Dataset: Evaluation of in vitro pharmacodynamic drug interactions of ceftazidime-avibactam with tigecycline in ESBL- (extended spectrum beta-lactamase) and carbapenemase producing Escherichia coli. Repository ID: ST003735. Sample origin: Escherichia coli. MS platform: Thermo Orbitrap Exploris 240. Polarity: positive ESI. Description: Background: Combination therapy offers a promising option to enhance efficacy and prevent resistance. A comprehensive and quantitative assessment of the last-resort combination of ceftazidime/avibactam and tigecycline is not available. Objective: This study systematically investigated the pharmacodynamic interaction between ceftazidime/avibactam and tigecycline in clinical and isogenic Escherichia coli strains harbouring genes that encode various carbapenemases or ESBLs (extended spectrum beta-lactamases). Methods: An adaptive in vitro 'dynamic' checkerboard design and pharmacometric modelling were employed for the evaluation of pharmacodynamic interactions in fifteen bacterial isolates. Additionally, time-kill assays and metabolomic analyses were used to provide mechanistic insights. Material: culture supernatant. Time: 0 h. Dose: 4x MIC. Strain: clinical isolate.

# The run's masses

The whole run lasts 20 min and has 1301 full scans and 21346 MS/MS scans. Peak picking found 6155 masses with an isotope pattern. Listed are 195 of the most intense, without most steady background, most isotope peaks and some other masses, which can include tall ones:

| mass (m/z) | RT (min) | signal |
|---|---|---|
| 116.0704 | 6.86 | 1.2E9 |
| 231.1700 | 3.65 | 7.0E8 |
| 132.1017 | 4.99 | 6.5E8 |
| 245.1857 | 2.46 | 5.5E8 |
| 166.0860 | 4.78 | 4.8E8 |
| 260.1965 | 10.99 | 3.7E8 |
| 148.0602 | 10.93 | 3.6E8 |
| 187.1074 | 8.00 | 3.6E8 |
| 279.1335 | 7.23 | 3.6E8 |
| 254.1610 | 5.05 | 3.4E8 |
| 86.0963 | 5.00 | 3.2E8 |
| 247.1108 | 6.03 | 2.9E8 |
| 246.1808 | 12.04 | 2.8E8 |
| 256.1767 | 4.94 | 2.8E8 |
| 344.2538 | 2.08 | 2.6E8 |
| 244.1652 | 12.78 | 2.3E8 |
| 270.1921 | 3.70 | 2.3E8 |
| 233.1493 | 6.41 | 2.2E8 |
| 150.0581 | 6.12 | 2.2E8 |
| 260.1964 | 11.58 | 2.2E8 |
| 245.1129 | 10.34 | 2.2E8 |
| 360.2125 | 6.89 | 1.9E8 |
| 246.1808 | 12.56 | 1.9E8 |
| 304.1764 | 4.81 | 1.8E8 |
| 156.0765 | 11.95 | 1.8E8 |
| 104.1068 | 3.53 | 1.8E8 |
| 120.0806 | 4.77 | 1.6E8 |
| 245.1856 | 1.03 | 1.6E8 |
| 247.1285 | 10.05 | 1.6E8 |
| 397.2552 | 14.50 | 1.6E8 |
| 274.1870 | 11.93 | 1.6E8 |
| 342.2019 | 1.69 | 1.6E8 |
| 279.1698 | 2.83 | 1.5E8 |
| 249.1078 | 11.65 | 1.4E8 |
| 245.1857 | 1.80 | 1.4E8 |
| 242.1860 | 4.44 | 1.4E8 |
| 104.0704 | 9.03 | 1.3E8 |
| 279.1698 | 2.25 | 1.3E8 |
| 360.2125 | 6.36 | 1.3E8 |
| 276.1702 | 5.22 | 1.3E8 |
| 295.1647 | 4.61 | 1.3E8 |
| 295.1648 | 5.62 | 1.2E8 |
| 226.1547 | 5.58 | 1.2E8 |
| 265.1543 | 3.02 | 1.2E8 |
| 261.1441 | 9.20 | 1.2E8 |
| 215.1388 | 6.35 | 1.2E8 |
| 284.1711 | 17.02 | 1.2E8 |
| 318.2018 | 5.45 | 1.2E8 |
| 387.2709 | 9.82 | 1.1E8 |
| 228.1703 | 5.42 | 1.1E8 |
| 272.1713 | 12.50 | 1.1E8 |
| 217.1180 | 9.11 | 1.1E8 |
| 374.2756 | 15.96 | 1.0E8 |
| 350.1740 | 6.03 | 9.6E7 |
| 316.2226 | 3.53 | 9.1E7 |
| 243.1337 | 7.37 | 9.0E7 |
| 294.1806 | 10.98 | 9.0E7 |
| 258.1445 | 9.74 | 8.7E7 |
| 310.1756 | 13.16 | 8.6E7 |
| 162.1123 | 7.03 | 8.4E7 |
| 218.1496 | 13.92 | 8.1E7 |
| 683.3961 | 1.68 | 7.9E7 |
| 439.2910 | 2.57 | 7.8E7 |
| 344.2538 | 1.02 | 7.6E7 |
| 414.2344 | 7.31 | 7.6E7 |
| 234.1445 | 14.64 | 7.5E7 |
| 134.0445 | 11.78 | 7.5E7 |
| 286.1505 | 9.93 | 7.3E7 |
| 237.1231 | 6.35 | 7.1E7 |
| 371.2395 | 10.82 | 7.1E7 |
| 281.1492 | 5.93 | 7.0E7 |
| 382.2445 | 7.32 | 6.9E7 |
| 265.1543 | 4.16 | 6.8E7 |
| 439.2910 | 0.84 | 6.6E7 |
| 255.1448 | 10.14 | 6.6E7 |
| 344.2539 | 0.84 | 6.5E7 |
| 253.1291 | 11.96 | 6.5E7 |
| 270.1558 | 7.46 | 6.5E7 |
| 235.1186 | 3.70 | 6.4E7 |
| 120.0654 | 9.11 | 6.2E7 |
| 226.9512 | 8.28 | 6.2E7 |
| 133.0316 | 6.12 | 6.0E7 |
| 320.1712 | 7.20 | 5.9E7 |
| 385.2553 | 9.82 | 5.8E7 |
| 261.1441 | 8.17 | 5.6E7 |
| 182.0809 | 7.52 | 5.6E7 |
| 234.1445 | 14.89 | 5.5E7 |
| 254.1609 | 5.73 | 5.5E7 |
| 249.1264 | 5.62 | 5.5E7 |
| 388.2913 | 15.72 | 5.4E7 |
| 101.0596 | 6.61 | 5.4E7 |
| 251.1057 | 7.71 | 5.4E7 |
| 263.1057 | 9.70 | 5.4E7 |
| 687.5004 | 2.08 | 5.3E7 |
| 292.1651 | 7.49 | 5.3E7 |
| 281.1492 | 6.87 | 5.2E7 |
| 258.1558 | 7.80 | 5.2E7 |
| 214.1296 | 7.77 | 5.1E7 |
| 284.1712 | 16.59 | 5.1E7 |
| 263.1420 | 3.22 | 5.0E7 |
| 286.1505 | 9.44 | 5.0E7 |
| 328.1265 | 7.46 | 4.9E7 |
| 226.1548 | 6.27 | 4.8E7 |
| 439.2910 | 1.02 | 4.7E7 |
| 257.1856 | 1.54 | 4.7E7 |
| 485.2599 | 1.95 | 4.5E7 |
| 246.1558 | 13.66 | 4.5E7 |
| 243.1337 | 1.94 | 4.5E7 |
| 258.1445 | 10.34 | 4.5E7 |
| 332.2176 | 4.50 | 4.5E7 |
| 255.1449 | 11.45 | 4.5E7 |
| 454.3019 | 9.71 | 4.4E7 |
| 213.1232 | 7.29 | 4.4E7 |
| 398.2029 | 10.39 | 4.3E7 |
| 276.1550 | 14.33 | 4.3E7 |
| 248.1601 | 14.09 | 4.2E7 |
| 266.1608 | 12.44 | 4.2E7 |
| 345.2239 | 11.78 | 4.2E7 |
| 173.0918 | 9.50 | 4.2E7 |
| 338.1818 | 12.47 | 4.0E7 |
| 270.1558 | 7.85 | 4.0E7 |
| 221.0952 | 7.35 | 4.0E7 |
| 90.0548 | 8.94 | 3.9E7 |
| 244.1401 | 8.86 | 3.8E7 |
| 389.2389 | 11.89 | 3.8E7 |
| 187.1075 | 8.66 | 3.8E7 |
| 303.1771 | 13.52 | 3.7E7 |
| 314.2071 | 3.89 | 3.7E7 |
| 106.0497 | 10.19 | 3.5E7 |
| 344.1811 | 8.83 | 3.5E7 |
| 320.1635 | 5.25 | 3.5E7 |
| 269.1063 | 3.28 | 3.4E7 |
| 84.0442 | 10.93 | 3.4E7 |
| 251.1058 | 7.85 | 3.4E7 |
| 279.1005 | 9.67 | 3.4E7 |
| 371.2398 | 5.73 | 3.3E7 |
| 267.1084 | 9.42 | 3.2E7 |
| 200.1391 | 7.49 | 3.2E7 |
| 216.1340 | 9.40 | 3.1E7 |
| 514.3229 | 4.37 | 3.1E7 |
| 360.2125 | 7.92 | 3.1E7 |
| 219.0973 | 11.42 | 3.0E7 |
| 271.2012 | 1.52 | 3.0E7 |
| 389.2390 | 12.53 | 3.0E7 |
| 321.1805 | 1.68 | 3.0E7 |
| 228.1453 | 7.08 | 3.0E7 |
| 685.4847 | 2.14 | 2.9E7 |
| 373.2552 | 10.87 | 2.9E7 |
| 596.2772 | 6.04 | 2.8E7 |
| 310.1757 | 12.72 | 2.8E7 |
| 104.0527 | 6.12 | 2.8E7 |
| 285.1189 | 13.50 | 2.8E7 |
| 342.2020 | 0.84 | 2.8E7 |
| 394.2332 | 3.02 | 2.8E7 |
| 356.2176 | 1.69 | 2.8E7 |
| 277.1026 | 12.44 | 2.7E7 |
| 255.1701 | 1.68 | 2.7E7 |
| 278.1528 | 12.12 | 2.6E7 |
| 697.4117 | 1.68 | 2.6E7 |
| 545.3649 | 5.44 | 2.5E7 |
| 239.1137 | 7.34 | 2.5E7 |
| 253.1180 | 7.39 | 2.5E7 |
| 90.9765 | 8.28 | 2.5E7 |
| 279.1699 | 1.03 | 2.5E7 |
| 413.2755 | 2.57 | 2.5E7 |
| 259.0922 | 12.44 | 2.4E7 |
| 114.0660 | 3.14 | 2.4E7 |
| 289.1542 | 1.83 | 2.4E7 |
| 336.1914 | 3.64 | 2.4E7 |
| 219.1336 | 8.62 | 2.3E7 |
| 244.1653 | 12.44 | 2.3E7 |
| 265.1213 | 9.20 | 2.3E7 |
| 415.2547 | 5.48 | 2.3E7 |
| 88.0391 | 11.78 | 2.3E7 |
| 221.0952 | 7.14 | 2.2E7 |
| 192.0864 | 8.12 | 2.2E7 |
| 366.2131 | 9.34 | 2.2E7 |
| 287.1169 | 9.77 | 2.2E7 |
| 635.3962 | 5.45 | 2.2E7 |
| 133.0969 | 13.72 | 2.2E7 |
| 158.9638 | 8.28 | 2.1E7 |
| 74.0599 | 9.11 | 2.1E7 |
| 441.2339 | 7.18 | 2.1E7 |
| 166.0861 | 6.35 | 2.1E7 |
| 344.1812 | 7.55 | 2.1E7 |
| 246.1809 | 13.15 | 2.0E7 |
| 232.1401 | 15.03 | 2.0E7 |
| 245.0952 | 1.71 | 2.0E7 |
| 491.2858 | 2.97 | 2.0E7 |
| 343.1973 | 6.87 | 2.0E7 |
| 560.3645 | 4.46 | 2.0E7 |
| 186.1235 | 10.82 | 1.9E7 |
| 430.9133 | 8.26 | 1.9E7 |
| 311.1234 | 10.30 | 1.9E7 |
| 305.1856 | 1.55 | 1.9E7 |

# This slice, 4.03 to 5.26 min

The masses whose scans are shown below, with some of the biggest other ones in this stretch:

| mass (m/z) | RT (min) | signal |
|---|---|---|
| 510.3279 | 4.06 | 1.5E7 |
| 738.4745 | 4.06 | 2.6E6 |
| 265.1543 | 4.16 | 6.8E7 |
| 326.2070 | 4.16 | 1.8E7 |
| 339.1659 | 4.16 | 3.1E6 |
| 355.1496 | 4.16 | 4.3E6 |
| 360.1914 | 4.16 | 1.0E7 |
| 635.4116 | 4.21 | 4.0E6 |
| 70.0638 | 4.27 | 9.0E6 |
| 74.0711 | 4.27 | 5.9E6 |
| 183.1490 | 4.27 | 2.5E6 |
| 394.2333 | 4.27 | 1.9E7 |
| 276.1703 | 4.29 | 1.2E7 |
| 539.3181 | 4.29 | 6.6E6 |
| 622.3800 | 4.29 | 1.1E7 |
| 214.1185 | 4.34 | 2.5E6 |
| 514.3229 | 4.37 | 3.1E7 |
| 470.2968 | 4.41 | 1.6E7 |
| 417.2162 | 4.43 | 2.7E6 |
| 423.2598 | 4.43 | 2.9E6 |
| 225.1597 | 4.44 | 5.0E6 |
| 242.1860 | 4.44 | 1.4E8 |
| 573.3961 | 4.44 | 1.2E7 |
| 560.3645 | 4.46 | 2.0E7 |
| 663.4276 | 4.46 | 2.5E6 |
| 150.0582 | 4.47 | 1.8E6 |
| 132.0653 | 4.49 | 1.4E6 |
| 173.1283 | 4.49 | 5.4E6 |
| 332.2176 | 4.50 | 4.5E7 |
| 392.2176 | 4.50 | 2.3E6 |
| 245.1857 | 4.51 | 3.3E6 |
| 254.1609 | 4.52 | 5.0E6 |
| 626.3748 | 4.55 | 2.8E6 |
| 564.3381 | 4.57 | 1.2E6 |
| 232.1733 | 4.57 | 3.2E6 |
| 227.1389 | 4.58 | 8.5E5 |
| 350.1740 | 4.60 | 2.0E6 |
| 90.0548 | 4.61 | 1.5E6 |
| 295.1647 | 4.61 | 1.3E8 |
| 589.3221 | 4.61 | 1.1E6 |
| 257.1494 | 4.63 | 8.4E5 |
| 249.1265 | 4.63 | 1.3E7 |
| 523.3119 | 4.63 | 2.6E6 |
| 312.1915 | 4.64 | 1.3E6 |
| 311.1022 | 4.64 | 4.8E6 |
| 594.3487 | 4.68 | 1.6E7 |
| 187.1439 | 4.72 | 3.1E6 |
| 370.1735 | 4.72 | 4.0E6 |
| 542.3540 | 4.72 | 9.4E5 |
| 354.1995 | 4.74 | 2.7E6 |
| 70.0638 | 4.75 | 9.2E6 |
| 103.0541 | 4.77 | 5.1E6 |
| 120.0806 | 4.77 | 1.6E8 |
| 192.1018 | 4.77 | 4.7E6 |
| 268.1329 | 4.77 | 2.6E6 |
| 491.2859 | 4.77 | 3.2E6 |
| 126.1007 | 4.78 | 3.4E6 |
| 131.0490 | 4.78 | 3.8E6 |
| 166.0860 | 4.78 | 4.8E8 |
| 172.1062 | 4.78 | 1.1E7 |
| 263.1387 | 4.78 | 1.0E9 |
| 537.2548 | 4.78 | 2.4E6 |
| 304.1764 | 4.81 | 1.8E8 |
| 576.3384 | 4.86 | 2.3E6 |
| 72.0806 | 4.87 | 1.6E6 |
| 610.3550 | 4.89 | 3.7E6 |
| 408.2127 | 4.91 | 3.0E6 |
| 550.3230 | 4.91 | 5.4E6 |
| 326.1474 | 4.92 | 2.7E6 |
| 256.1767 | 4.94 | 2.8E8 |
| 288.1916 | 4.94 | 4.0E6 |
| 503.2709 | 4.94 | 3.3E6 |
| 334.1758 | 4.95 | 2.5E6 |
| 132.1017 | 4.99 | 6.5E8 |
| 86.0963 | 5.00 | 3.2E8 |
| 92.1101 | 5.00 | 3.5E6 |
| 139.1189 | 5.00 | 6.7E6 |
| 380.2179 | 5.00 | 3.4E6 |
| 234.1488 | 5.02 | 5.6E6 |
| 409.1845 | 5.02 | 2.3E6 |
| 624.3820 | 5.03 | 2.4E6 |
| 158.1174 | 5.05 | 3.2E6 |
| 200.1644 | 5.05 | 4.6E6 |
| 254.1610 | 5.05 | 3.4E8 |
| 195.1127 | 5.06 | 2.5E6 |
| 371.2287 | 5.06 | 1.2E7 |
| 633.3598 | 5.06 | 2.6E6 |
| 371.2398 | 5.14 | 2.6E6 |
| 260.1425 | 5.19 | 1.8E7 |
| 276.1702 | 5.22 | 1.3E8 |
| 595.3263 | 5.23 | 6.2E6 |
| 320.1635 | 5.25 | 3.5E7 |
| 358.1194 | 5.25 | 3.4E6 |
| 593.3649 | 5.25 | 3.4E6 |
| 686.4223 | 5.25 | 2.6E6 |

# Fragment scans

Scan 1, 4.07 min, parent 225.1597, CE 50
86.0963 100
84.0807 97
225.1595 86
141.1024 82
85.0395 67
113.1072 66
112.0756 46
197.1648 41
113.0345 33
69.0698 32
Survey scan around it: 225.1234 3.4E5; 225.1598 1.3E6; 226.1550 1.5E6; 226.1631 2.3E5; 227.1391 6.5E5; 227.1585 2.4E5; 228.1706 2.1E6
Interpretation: Likely formula C12H20N2O2 ([M+H]+, ion C12H21N2O2+). Confidence 0.80.
Assigned peaks: 225.1595: C12H21N2O2+ (precursor); 197.1648: C11H21N2O+ (loss of CO); 141.1024: C7H13N2O+ (loss of C5H8O); 113.1072: C6H13N2+ (loss of C6H8O2); 113.0345: C4H5N2O2+ (loss of C8H16); 112.0756: C6H10NO+ (loss of C6H11NO); 86.0963: C5H12N+ (loss of C7H9NO2); 85.0395: C3H5N2O+ (loss of C9H16O); 84.0807: C5H10N+ (loss of C7H11NO2); 69.0698: C5H9+ (loss of C7H12N2O2)

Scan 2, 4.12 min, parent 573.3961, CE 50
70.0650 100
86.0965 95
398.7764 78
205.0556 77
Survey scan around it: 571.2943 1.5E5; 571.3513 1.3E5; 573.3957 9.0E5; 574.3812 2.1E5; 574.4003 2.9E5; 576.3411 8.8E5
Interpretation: Tentative composition C27H53N6O7+. Confidence 0.51.
Assigned peaks: 205.0556: C5H9N4O5+; 86.0965: C5H12N+; 70.0650: C4H8N+

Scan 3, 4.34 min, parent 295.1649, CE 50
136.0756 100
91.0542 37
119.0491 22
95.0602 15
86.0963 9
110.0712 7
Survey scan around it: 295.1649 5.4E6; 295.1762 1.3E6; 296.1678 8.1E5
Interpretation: Tentatively H-Tyr-Ile-OH, CCC(C)C(NC(=O)C(N)Cc1ccc(O)cc1)C(=O)O or a related isomer (C15H22N2O4, [M+H]+). Confidence 0.63.
Chance of each structure for C15H22N2O4 [M+H]+: H-Tyr-Ile-OH, CCC(C)C(NC(=O)C(N)Cc1ccc(O)cc1)C(=O)O 26%; H-Tyr-Leu-OH, CC(C)CC(NC(=O)C(N)Cc1ccc(O)cc1)C(=O)O 7%; not listed 67%
Assigned peaks: 136.0756: C8H10NO+ (loss of C7H13NO3); 119.0491: C8H7O+ (loss of C7H16N2O3); 95.0602: C5H7N2+; 91.0542: C7H7+; 86.0963: C5H12N+

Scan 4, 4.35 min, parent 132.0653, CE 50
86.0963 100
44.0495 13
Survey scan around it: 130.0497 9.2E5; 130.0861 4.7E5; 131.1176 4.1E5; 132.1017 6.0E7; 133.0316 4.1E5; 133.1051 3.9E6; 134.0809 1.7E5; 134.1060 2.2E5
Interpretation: Ion formula C5H10NO3+; adduct and structure open. Some main peaks are unassigned, so the spectrum may be mixed. The spectrum may be mixed.

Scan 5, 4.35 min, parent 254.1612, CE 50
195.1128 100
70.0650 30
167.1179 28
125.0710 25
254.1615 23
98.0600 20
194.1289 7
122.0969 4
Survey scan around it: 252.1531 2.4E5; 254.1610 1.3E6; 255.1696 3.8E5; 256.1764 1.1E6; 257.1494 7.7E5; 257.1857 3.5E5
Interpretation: Tentatively Verpacamide A, NC(N)=NCCCC1NC(=O)C2CCCN2C1=O or a related isomer (C11H19N5O2, [M+H]+). Confidence 0.67.
Assigned peaks: 254.1615: C11H20N5O2+ (precursor); 195.1128: C10H15N2O2+ (loss of CH5N3); 194.1289: C10H16N3O+ (loss of CH4N2O); 167.1179: C9H15N2O+ (loss of C2H5N3O); 125.0710: C6H9N2O+ (loss of C5H11N3O); 122.0969: C8H12N+ (loss of C3H8N4O2); 98.0600: C5H8NO+ (loss of C6H12N4O); 70.0650: C4H8N+ (loss of C7H12N4O2)

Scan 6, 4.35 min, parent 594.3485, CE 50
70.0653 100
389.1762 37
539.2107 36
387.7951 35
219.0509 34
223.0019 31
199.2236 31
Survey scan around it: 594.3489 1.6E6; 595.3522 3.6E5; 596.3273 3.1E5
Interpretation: Tentative composition C29H48N5O8+. A better scan would help confirm this. Confidence 0.74.
Assigned peaks: 219.0509: C9H7N4O3+; 70.0653: C4H8N+

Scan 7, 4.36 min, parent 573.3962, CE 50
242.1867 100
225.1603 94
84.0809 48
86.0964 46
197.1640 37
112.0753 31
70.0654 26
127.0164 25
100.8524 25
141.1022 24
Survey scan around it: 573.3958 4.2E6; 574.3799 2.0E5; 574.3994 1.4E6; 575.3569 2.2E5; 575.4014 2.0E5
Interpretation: Fragments with one fitting formula: 141.1022 C7H13N2O+, 112.0753 C6H10NO+, 86.0964 C5H12N+, 84.0809 C5H10N+, 70.0654 C4H8N+. No confident formula. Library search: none.

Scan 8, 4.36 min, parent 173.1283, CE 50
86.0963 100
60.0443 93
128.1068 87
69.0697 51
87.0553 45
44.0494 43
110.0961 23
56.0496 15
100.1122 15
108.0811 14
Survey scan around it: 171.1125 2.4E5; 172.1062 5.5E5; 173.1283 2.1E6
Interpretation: Likely formula C8H16N2O2 ([M+H]+, ion C8H17N2O2+). Confidence 0.70.
Assigned peaks: 128.1068: C7H14NO+ (loss of CH3NO); 110.0961: C7H12N+ (loss of CH5NO2); 108.0811: C7H10N+; 100.1122: C6H14N+ (loss of C2H3NO2); 87.0553: C3H7N2O+ (loss of C5H10O); 86.0963: C5H12N+ (loss of C3H5NO2); 69.0697: C5H9+ (loss of C3H8N2O2); 60.0443: C2H6NO+ (loss of C6H11NO); 56.0496: C3H6N+ (loss of C5H11NO2); 44.0494: C2H6N+ (loss of C6H11NO2)

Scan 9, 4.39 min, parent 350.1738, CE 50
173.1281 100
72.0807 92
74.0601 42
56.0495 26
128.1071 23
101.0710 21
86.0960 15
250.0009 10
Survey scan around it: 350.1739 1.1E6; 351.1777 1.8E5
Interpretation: Tentatively Thr-Val-Met, CSCCC(NC(=O)C(NC(=O)C(N)C(C)O)C(C)C)C(=O)O or a related isomer (C14H27N3O5S, [M+H]+). Confidence 0.66.
Assigned peaks: 173.1281: C8H17N2O2+ (loss of C6H11NO3S); 128.1071: C7H14NO+; 101.0710: C4H9N2O+; 86.0960: C5H12N+; 74.0601: C3H8NO+; 72.0807: C4H10N+; 56.0495: C3H6N+

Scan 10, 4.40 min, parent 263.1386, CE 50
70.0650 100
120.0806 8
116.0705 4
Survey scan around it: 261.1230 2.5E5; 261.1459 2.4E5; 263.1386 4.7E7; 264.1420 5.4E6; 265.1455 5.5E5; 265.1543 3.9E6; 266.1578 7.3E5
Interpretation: Tentatively Prolylyphenylalanine, O=C(O)C(Cc1ccccc1)NC(=O)C1CCCN1 or a related isomer (C14H18N2O3, [M+H]+). Confidence 0.58.
Assigned peaks: 120.0806: C8H10N+ (loss of C6H9NO3); 116.0705: C5H10NO2+ (loss of C9H9NO); 70.0650: C4H8N+ (loss of C10H11NO3)

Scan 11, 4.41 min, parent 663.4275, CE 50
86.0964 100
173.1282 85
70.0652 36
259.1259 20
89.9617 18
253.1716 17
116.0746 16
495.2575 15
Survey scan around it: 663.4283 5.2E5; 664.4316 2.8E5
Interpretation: Likely formula C15H29N3O5 ([2M+H]+, ion C30H59N6O10+). Another ion of the same compound would help confirm this. Confidence 0.77.
Assigned peaks: 173.1282: C8H17N2O2+; 86.0964: C5H12N+; 70.0652: C4H8N+

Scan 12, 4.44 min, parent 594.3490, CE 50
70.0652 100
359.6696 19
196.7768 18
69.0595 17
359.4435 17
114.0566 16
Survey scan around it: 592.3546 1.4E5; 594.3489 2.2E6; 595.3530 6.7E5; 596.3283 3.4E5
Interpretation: Tentative composition C29H48N5O8+. A better scan would help confirm this. Confidence 0.74.
Assigned peaks: 70.0652: C4H8N+

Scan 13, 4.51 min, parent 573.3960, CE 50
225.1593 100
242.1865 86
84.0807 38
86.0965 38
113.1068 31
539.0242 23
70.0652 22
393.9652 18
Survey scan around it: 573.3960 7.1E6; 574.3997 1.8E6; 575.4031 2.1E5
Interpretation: Fragments with one fitting formula: 113.1068 C6H13N2+, 86.0965 C5H12N+, 84.0807 C5H10N+, 70.0652 C4H8N+. Formula candidates: C27H53N6O7+, score 0.36. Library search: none.

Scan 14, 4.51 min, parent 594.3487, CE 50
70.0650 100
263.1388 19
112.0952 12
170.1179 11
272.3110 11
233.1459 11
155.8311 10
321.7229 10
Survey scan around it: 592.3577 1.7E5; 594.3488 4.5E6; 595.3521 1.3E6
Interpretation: Tentative composition C29H48N5O8+. A better scan would help confirm this. Confidence 0.74.
Assigned peaks: 263.1388: C14H19N2O3+; 170.1179: C9H16NO2+; 70.0650: C4H8N+

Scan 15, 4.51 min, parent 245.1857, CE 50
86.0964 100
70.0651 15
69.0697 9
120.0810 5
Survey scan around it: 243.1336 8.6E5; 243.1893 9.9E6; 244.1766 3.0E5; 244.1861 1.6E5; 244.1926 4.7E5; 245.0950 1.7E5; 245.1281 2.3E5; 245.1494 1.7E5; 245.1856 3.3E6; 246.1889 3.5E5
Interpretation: Tentatively H-Leu-Ile-OH, CCC(C)C(NC(=O)C(N)CC(C)C)C(=O)O or a related isomer (C12H24N2O3, [M+H]+). Confidence 0.57.
Assigned peaks: 120.0810: C8H10N+; 86.0964: C5H12N+ (loss of C7H13NO3); 70.0651: C4H8N+ (loss of C8H17NO3); 69.0697: C5H9+ (loss of C7H16N2O3)

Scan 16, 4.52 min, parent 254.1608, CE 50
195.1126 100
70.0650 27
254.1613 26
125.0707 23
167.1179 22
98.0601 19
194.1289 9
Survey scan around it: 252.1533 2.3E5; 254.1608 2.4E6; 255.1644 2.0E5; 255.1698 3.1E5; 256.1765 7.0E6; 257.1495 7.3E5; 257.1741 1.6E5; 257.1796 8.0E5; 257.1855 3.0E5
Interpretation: Tentatively Verpacamide A, NC(N)=NCCCC1NC(=O)C2CCCN2C1=O or a related isomer (C11H19N5O2, [M+H]+). Confidence 0.59.
Assigned peaks: 254.1613: C11H20N5O2+ (precursor); 195.1126: C10H15N2O2+ (loss of CH5N3); 194.1289: C10H16N3O+ (loss of CH4N2O); 167.1179: C9H15N2O+ (loss of C2H5N3O); 125.0707: C6H9N2O+ (loss of C5H11N3O); 98.0601: C5H8NO+ (loss of C6H12N4O); 70.0650: C4H8N+ (loss of C7H12N4O2)

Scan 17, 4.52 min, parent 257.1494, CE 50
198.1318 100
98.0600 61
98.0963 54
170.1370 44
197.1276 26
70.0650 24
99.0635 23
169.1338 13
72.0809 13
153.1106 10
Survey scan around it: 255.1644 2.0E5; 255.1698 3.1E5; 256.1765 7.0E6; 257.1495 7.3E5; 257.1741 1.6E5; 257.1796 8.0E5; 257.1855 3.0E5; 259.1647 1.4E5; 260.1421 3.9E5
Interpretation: Likely formula C12H20N2O4 ([M+H]+, ion C12H21N2O4+). A better scan would help confirm this. Confidence 0.71. The spectrum may be mixed.
Chance of each structure for C12H20N2O4 [M+H]+: CCC(C)C(NC(=O)CN1CCCC1=O)C(=O)O 9%; CC(C)CC(NC(=O)C1CCCN1C=O)C(=O)O (in silico) 5%; CCC(C)C(NC(=O)C1CCCN1C=O)C(=O)O (in silico) 5%; CC(C)CC(NC(=O)CN1CCCC1=O)C(=O)O 3%; not listed 78%
Assigned peaks: 197.1276: C10H17N2O2+ (loss of C2H4O2); 169.1338: C9H17N2O+ (loss of C3H4O3); 98.0963: C6H12N+ (loss of C6H9NO4); 98.0600: C5H8NO+ (loss of C7H13NO3); 72.0809: C4H10N+ (loss of C8H11NO4); 70.0650: C4H8N+ (loss of C8H13NO4)

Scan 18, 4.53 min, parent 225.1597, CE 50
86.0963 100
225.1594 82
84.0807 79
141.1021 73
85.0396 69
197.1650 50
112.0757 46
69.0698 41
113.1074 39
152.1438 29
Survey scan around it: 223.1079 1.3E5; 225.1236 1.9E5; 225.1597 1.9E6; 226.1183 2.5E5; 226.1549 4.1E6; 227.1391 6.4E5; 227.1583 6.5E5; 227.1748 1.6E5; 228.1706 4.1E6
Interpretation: Likely formula C12H20N2O2 ([M+H]+, ion C12H21N2O2+). Confidence 0.80.
Assigned peaks: 225.1594: C12H21N2O2+ (precursor); 197.1650: C11H21N2O+ (loss of CO); 152.1438: C10H18N+ (loss of C2H3NO2); 141.1021: C7H13N2O+ (loss of C5H8O); 113.1074: C6H13N2+ (loss of C6H8O2); 112.0757: C6H10NO+ (loss of C6H11NO); 86.0963: C5H12N+ (loss of C7H9NO2); 85.0396: C3H5N2O+ (loss of C9H16O); 84.0807: C5H10N+ (loss of C7H11NO2); 69.0698: C5H9+ (loss of C7H12N2O2)

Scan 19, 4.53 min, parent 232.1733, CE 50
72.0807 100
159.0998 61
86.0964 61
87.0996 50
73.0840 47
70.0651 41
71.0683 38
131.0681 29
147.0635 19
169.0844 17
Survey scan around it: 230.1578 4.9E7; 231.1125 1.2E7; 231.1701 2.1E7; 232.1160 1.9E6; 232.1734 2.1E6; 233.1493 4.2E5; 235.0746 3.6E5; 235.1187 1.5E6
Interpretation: Ion formula C11H23N2O3+; adduct and structure open. What was isolated is the M+1 isotope of that ion. The spectrum may be mixed.

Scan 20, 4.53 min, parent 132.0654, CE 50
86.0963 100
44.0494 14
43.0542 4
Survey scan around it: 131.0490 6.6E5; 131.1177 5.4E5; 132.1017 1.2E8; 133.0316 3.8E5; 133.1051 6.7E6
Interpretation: Ion formula C5H10NO3+; adduct and structure open. Some main peaks are unassigned, so the spectrum may be mixed. The spectrum may be mixed.

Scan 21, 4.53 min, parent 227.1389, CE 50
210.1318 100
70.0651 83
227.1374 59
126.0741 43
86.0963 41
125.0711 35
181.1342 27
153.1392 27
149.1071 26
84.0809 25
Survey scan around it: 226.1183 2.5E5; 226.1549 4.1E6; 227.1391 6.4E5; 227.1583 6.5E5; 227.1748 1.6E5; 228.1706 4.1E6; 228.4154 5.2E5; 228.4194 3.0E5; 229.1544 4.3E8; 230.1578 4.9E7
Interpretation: Likely formula C11H18N2O3 ([M+H]+, ion C11H19N2O3+). Confidence 0.96. The spectrum may be mixed.
Chance of each structure for C11H18N2O3 [M+H]+: cyclo(2-Hydroxy-Pro-Leu), CC(C)CC1NC(=O)C2(O)CCCN2C1=O 12%; CCC(C)C1(O)NC(=O)C2CCCN2C1=O 5%; CC(C)CC1NC(=O)C2C(O)CCN2C1=O 5%; CCC(C)C1NC(=O)C2CCC(O)N2C1=O 4%; not listed 74%
Assigned peaks: 227.1374: C11H19N2O3+ (precursor); 181.1342: C10H17N2O+ (loss of CH2O2); 153.1392: C9H17N2+ (loss of C2H2O3); 149.1071: C9H13N2+ (loss of C2H6O3); 125.0711: C6H9N2O+ (loss of C5H10O2); 86.0963: C5H12N+ (loss of C6H7NO3); 84.0809: C5H10N+ (loss of C6H9NO3); 70.0651: C4H8N+ (loss of C7H11NO3)

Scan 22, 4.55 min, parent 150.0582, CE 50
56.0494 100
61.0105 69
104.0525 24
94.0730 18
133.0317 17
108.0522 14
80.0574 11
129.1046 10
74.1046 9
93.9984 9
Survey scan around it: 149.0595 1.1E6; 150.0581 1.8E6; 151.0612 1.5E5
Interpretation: Tentatively Methionine, CSCCC(N)C(=O)O or a related isomer (C5H11NO2S, [M+H]+). Confidence 0.61.
Chance of each structure for C5H11NO2S [M+H]+: Methionine, CSCCC(N)C(=O)O 28%; not listed 72%
Assigned peaks: 133.0317: C5H9O2S+ (loss of NH3); 104.0525: C4H10NS+ (loss of CH2O2); 61.0105: C2H5S+ (loss of C3H7NO2); 56.0494: C3H6N+ (loss of C2H6O2S)

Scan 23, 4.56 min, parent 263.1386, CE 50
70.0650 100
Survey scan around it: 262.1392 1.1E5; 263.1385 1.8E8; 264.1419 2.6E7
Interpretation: Tentatively Prolylyphenylalanine, O=C(O)C(Cc1ccccc1)NC(=O)C1CCCN1 or a related isomer (C14H18N2O3, [M+H]+). Confidence 0.58. Class: Carboxylic acids and derivatives.
Assigned peaks: 70.0650: C4H8N+ (loss of C10H11NO3)

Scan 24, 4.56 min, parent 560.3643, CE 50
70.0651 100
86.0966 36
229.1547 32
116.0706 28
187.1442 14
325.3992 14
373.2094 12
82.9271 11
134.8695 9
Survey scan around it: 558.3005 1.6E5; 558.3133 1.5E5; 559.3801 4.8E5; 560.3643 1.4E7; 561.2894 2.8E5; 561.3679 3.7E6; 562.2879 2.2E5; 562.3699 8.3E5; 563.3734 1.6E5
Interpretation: Fragments with one fitting formula: 116.0706 C5H10NO2+, 86.0966 C5H12N+, 70.0651 C4H8N+. No confident formula. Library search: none.

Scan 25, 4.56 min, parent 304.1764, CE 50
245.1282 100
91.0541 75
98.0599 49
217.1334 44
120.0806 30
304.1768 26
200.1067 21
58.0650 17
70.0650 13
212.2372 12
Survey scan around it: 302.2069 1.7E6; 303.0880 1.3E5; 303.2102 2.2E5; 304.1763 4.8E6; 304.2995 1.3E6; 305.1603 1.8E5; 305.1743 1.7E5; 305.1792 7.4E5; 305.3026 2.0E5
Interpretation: Likely N=C(N)NCCCC1NC(=O)C(Cc2ccccc2)NC1=O or a close isomer (C15H21N5O2, [M+H]+). Confidence 0.77.
Assigned peaks: 304.1768: C15H22N5O2+ (precursor); 245.1282: C14H17N2O2+ (loss of CH5N3); 217.1334: C13H17N2O+ (loss of C2H5N3O); 200.1067: C13H14NO+ (loss of C2H8N4O); 120.0806: C8H10N+ (loss of C7H12N4O2); 98.0599: C5H8NO+; 91.0541: C7H7+; 70.0650: C4H8N+; 58.0650: C3H8N+

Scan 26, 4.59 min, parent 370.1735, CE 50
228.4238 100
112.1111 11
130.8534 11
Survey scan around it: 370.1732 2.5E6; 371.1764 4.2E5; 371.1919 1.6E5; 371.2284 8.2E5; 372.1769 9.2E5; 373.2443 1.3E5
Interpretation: Ion formula C15H29KN3O5+; adduct and structure open. Another ion of the same compound would help confirm this. Some main peaks are unassigned, so the spectrum may be mixed.

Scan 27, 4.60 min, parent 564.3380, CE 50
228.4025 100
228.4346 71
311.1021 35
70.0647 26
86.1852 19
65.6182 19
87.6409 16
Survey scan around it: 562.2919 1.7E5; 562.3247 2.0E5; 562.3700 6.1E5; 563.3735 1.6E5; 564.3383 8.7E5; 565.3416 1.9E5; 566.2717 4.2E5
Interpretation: Tentative composition C26H47N5NaO7+. Another ion of the same compound would help confirm this. Some main peaks are unassigned, so the spectrum may be mixed.

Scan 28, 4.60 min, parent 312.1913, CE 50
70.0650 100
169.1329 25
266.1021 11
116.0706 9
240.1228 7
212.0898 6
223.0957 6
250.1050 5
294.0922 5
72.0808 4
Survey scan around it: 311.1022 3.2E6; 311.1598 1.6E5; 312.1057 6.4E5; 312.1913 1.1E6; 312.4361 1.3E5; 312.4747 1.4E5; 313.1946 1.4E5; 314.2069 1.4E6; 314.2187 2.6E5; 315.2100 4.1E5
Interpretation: Tentatively Pro-Val-Pro, CC(C)C(NC(=O)C1CCCN1)C(=O)N1CCCC1C(=O)O or a related isomer (C15H25N3O4, [M+H]+). Confidence 0.62.
Assigned peaks: 240.1228: C12H18NO4+ (loss of C3H8N2); 223.0957: C12H15O4+ (loss of C3H11N3); 169.1329: C9H17N2O+ (loss of C6H9NO3); 116.0706: C5H10NO2+ (loss of C10H16N2O2); 72.0808: C4H10N+; 70.0650: C4H8N+

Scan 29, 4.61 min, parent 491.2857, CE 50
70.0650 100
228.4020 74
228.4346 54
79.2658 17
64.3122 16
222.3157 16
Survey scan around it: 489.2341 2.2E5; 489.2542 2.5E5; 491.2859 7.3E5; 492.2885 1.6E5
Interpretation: Ion formula C25H39N4O6+; adduct and structure open. A better scan would help confirm this. Some main peaks are unassigned, so the spectrum may be mixed.

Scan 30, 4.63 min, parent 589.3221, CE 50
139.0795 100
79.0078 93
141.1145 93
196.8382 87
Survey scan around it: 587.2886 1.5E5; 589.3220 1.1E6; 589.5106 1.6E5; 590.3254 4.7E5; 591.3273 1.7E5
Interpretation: Tentative composition C30H45N4O8+. Another ion of the same compound would help confirm this. Some main peaks are unassigned, so the spectrum may be mixed.

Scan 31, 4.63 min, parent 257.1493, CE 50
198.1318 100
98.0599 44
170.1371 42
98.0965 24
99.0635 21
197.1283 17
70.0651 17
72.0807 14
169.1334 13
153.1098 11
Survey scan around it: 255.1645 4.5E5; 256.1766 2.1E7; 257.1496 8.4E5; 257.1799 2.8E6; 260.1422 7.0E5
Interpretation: Ion formula C12H21N2O4+; adduct and structure open. A better scan would help confirm this. The spectrum may be mixed.

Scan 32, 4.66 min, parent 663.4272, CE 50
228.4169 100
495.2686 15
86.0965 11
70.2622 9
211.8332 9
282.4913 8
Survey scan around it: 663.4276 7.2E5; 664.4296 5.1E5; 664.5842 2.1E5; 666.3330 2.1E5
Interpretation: Tentative composition C30H59N6O10+. Another ion of the same compound would help confirm this. Some main peaks are unassigned, so the spectrum may be mixed.

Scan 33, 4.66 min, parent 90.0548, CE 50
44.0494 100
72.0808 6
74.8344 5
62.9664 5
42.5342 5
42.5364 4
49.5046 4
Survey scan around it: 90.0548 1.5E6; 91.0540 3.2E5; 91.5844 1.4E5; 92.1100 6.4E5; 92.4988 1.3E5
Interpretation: Ion formula C3H8NO2+; adduct and structure open. Possibly formed in the source. Confidence 1.00.
Assigned peaks: 44.0494: C2H6N+ (loss of CH2O2)

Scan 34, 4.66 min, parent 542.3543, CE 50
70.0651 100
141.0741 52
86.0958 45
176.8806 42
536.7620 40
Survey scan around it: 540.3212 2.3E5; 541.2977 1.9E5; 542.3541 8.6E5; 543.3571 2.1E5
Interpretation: Likely formula C26H47N5O7 ([M+H]+, ion C26H48N5O7+). A better scan would help confirm this. Confidence 0.82.
Assigned peaks: 86.0958: C5H12N+; 70.0651: C4H8N+

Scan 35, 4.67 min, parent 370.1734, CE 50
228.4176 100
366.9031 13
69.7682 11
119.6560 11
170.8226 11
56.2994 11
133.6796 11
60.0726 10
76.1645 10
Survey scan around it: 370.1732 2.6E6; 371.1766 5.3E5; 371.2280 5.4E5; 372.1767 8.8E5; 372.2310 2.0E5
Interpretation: Ion formula C15H29KN3O5+; adduct and structure open. Another ion of the same compound would help confirm this. Some main peaks are unassigned, so the spectrum may be mixed.

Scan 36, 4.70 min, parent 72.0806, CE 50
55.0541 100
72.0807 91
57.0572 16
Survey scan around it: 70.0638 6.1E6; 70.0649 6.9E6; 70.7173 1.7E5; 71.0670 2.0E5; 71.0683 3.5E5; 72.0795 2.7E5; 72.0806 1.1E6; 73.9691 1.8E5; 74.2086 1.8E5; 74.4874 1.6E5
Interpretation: Ion formula C4H10N+; adduct and structure open. Possibly formed in the source. Confidence 1.00.
Assigned peaks: 72.0807: C4H10N+ (precursor); 55.0541: C4H7+ (loss of NH3)

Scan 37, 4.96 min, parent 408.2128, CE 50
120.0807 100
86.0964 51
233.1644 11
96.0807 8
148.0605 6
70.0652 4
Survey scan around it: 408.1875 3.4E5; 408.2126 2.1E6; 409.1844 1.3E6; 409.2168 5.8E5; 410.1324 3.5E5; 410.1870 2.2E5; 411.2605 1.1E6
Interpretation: Likely formula C20H29N3O6 ([M+H]+, ion C20H30N3O6+). Confidence 0.96.
Chance of each structure for C20H29N3O6 [M+H]+: Leu-Phe-Glu, CC(C)CC(N)C(=O)NC(Cc1ccccc1)C(=O)NC(CCC(=O)O)C(=O)O 28%; Ile-Phe-Glu, CCC(C)C(N)C(=O)NC(Cc1ccccc1)C(=O)NC(CCC(=O)O)C(=O)O 17%; not listed 55%
Assigned peaks: 233.1644: C14H21N2O+ (loss of C6H9NO5); 148.0605: C5H10NO4+; 120.0807: C8H10N+; 96.0807: C6H10N+; 86.0964: C5H12N+; 70.0652: C4H8N+

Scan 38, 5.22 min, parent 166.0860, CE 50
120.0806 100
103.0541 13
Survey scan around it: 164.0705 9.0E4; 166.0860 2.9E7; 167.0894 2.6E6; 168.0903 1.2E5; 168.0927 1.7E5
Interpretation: [M+H]+ of Phenylalanine (C9H11NO2); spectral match. NC(Cc1ccccc1)C(=O)O.
Assigned peaks: 120.0806: C8H10N+ (loss of CH2O2); 103.0541: C8H7+ (loss of CH5NO2)

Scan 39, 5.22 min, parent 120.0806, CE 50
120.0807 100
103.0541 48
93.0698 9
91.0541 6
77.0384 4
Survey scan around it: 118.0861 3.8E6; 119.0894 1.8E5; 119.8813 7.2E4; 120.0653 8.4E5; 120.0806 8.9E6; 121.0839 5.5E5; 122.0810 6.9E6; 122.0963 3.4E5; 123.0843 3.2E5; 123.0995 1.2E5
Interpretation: This mass peaks at the same time as that of scan 25, whose fragments include this mass, so it may be a piece broken off in the ion source. Without that clue: Ion formula C8H10N+; adduct and structure open. Confidence 1.00.
Assigned peaks: 120.0807: C8H10N+ (precursor); 103.0541: C8H7+ (loss of NH3); 93.0698: C7H9+ (loss of HCN); 91.0541: C7H7+ (loss of CH3N); 77.0384: C6H5+ (loss of C2H5N)

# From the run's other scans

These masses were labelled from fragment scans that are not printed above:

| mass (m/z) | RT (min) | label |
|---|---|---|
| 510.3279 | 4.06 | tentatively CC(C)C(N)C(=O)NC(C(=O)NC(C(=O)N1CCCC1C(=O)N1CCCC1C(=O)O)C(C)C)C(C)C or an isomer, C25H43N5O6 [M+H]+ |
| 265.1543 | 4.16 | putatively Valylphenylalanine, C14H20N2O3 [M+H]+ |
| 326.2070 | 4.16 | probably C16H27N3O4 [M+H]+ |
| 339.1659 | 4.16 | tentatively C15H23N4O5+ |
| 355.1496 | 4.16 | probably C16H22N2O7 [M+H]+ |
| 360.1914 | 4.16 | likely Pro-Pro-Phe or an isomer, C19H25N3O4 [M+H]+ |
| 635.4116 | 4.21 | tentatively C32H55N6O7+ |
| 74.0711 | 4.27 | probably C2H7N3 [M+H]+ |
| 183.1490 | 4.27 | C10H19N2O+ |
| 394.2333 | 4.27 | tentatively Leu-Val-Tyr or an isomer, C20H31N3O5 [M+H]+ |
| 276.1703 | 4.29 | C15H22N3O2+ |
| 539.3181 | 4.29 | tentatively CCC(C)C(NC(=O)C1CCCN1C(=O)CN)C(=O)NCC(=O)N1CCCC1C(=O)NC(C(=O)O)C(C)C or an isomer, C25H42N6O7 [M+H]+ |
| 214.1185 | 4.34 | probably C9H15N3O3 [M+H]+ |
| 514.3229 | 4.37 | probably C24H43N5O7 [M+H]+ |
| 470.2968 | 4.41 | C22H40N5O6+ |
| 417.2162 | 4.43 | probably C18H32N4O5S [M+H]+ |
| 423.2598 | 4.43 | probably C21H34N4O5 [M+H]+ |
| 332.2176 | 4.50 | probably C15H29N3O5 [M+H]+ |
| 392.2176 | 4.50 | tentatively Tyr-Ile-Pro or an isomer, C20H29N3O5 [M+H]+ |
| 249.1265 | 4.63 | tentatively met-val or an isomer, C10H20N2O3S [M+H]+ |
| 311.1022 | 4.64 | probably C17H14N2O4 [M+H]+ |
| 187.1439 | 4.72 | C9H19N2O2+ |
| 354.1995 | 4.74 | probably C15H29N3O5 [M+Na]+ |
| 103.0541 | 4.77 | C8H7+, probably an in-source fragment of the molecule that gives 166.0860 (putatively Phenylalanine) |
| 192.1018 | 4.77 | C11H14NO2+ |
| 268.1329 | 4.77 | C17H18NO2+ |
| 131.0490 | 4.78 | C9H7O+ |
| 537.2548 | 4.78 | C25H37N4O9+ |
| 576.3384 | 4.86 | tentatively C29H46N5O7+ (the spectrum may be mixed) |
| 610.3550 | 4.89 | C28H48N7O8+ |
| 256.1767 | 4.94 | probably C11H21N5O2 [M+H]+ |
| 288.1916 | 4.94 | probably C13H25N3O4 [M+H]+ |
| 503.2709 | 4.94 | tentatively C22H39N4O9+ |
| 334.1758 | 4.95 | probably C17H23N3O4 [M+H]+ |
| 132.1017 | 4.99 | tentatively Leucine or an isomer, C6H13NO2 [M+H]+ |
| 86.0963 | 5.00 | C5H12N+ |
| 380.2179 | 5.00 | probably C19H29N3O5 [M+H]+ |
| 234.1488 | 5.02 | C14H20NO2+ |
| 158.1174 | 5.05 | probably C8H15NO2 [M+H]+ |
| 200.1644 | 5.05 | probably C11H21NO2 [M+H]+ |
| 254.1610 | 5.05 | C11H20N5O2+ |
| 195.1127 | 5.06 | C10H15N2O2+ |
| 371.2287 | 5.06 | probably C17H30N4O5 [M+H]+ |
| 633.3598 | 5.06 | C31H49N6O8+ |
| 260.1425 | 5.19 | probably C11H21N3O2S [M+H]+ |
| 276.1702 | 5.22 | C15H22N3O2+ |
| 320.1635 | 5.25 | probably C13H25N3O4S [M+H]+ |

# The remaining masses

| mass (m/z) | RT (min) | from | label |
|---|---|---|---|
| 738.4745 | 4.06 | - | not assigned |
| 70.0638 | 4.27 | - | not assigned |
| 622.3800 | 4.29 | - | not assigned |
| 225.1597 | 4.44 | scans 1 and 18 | probably C12H20N2O2 [M+H]+ |
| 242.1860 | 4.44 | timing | probably [M+NH4]+ of the molecule that gives 225.1597 (C12H20N2O2) |
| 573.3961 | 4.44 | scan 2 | tentatively C27H53N6O7+ |
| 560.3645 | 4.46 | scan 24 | not assigned |
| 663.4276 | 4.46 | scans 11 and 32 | probably C15H29N3O5 [2M+H]+ |
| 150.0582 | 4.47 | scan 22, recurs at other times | tentatively Methionine or an isomer, C5H11NO2S [M+H]+ (perhaps background, or a peak's tail) |
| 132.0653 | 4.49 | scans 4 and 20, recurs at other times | probably C5H10NO3+ (the spectrum may be mixed) (perhaps background, or a peak's tail) |
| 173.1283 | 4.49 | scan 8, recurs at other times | probably C8H16N2O2 [M+H]+ (perhaps background, or a peak's tail) |
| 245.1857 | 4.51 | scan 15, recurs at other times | tentatively H-Leu-Ile-OH or an isomer, C12H24N2O3 [M+H]+ (perhaps background, or a peak's tail) |
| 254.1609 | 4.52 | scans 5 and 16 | tentatively Verpacamide A or an isomer, C11H19N5O2 [M+H]+ |
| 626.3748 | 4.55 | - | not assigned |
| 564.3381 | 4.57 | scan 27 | tentatively C26H47N5NaO7+ (the spectrum may be mixed) |
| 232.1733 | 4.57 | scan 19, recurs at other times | perhaps an isotope peak of C11H23N2O3+ (perhaps background, or a peak's tail) |
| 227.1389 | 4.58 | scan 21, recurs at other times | probably C11H18N2O3 [M+H]+ (the spectrum may be mixed) (perhaps background, or a peak's tail) |
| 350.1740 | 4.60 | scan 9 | tentatively Thr-Val-Met or an isomer, C14H27N3O5S [M+H]+ |
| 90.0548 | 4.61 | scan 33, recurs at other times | C3H8NO2+ (perhaps background, or a peak's tail) |
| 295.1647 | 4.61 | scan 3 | tentatively H-Tyr-Ile-OH or an isomer, C15H22N2O4 [M+H]+ |
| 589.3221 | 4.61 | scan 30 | tentatively C30H45N4O8+ (the spectrum may be mixed) |
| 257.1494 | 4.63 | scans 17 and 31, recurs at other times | probably C12H20N2O4 [M+H]+ (the spectrum may be mixed) (perhaps background, or a peak's tail) |
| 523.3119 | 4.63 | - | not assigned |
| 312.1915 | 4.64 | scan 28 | tentatively Pro-Val-Pro or an isomer, C15H25N3O4 [M+H]+ |
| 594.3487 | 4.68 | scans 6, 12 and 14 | tentatively C29H48N5O8+ |
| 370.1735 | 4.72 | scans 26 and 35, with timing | probably [M+K]+ of the molecule that gives 354.1995 (C15H29N3O5) |
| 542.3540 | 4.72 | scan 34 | probably C26H47N5O7 [M+H]+ |
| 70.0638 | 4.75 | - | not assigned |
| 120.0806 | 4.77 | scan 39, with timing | C8H10N+, probably an in-source fragment of the molecule that gives 166.0860 (putatively Phenylalanine) |
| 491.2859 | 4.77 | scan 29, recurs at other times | probably C25H39N4O6+ (the spectrum may be mixed) (perhaps background, or a peak's tail) |
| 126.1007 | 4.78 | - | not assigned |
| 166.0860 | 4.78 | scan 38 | putatively Phenylalanine, C9H11NO2 [M+H]+ |
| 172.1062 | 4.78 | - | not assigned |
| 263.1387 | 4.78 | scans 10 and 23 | tentatively Prolylyphenylalanine or an isomer, C14H18N2O3 [M+H]+ |
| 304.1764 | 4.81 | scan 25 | likely N=C(N)NCCCC1NC(=O)C(Cc2ccccc2)NC1=O or an isomer, C15H21N5O2 [M+H]+ |
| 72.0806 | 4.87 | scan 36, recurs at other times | C4H10N+ (perhaps background, or a peak's tail) |
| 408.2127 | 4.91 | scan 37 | probably C20H29N3O6 [M+H]+ |
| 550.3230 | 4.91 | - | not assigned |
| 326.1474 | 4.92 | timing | probably [M+K]+ of the molecule that gives 288.1916 (C13H25N3O4) |
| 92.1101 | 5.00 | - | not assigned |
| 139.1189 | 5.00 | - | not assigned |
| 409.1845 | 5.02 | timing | probably [M+K]+ of the molecule that gives 371.2287 (C17H30N4O5) |
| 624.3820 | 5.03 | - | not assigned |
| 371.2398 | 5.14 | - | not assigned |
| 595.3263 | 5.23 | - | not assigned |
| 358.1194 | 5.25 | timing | probably [M+K]+ of the molecule that gives 320.1635 (C13H25N3O4S) |
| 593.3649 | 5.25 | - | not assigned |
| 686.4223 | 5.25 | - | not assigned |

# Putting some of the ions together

- At 4.44 min, 2 masses probably come from one molecule, C12H20N2O2: 225.1597 [M+H]+ and 242.1860 [M+NH4]+.
- At 4.74 min, 2 masses probably come from one molecule, C15H29N3O5: 354.1995 [M+Na]+ and 370.1735 [M+K]+.
- At 4.78 min, 3 masses probably come from one molecule, putatively Phenylalanine (C9H11NO2): 166.0860 [M+H]+, 103.0541 fragment and 120.0806 fragment.
- At 4.94 min, 2 masses probably come from one molecule, C13H25N3O4: 288.1916 [M+H]+ and 326.1474 [M+K]+.
- At 5.06 min, 2 masses probably come from one molecule, C17H30N4O5: 371.2287 [M+H]+ and 409.1845 [M+K]+.
- At 5.25 min, 2 masses probably come from one molecule, C13H25N3O4S: 320.1635 [M+H]+ and 358.1194 [M+K]+.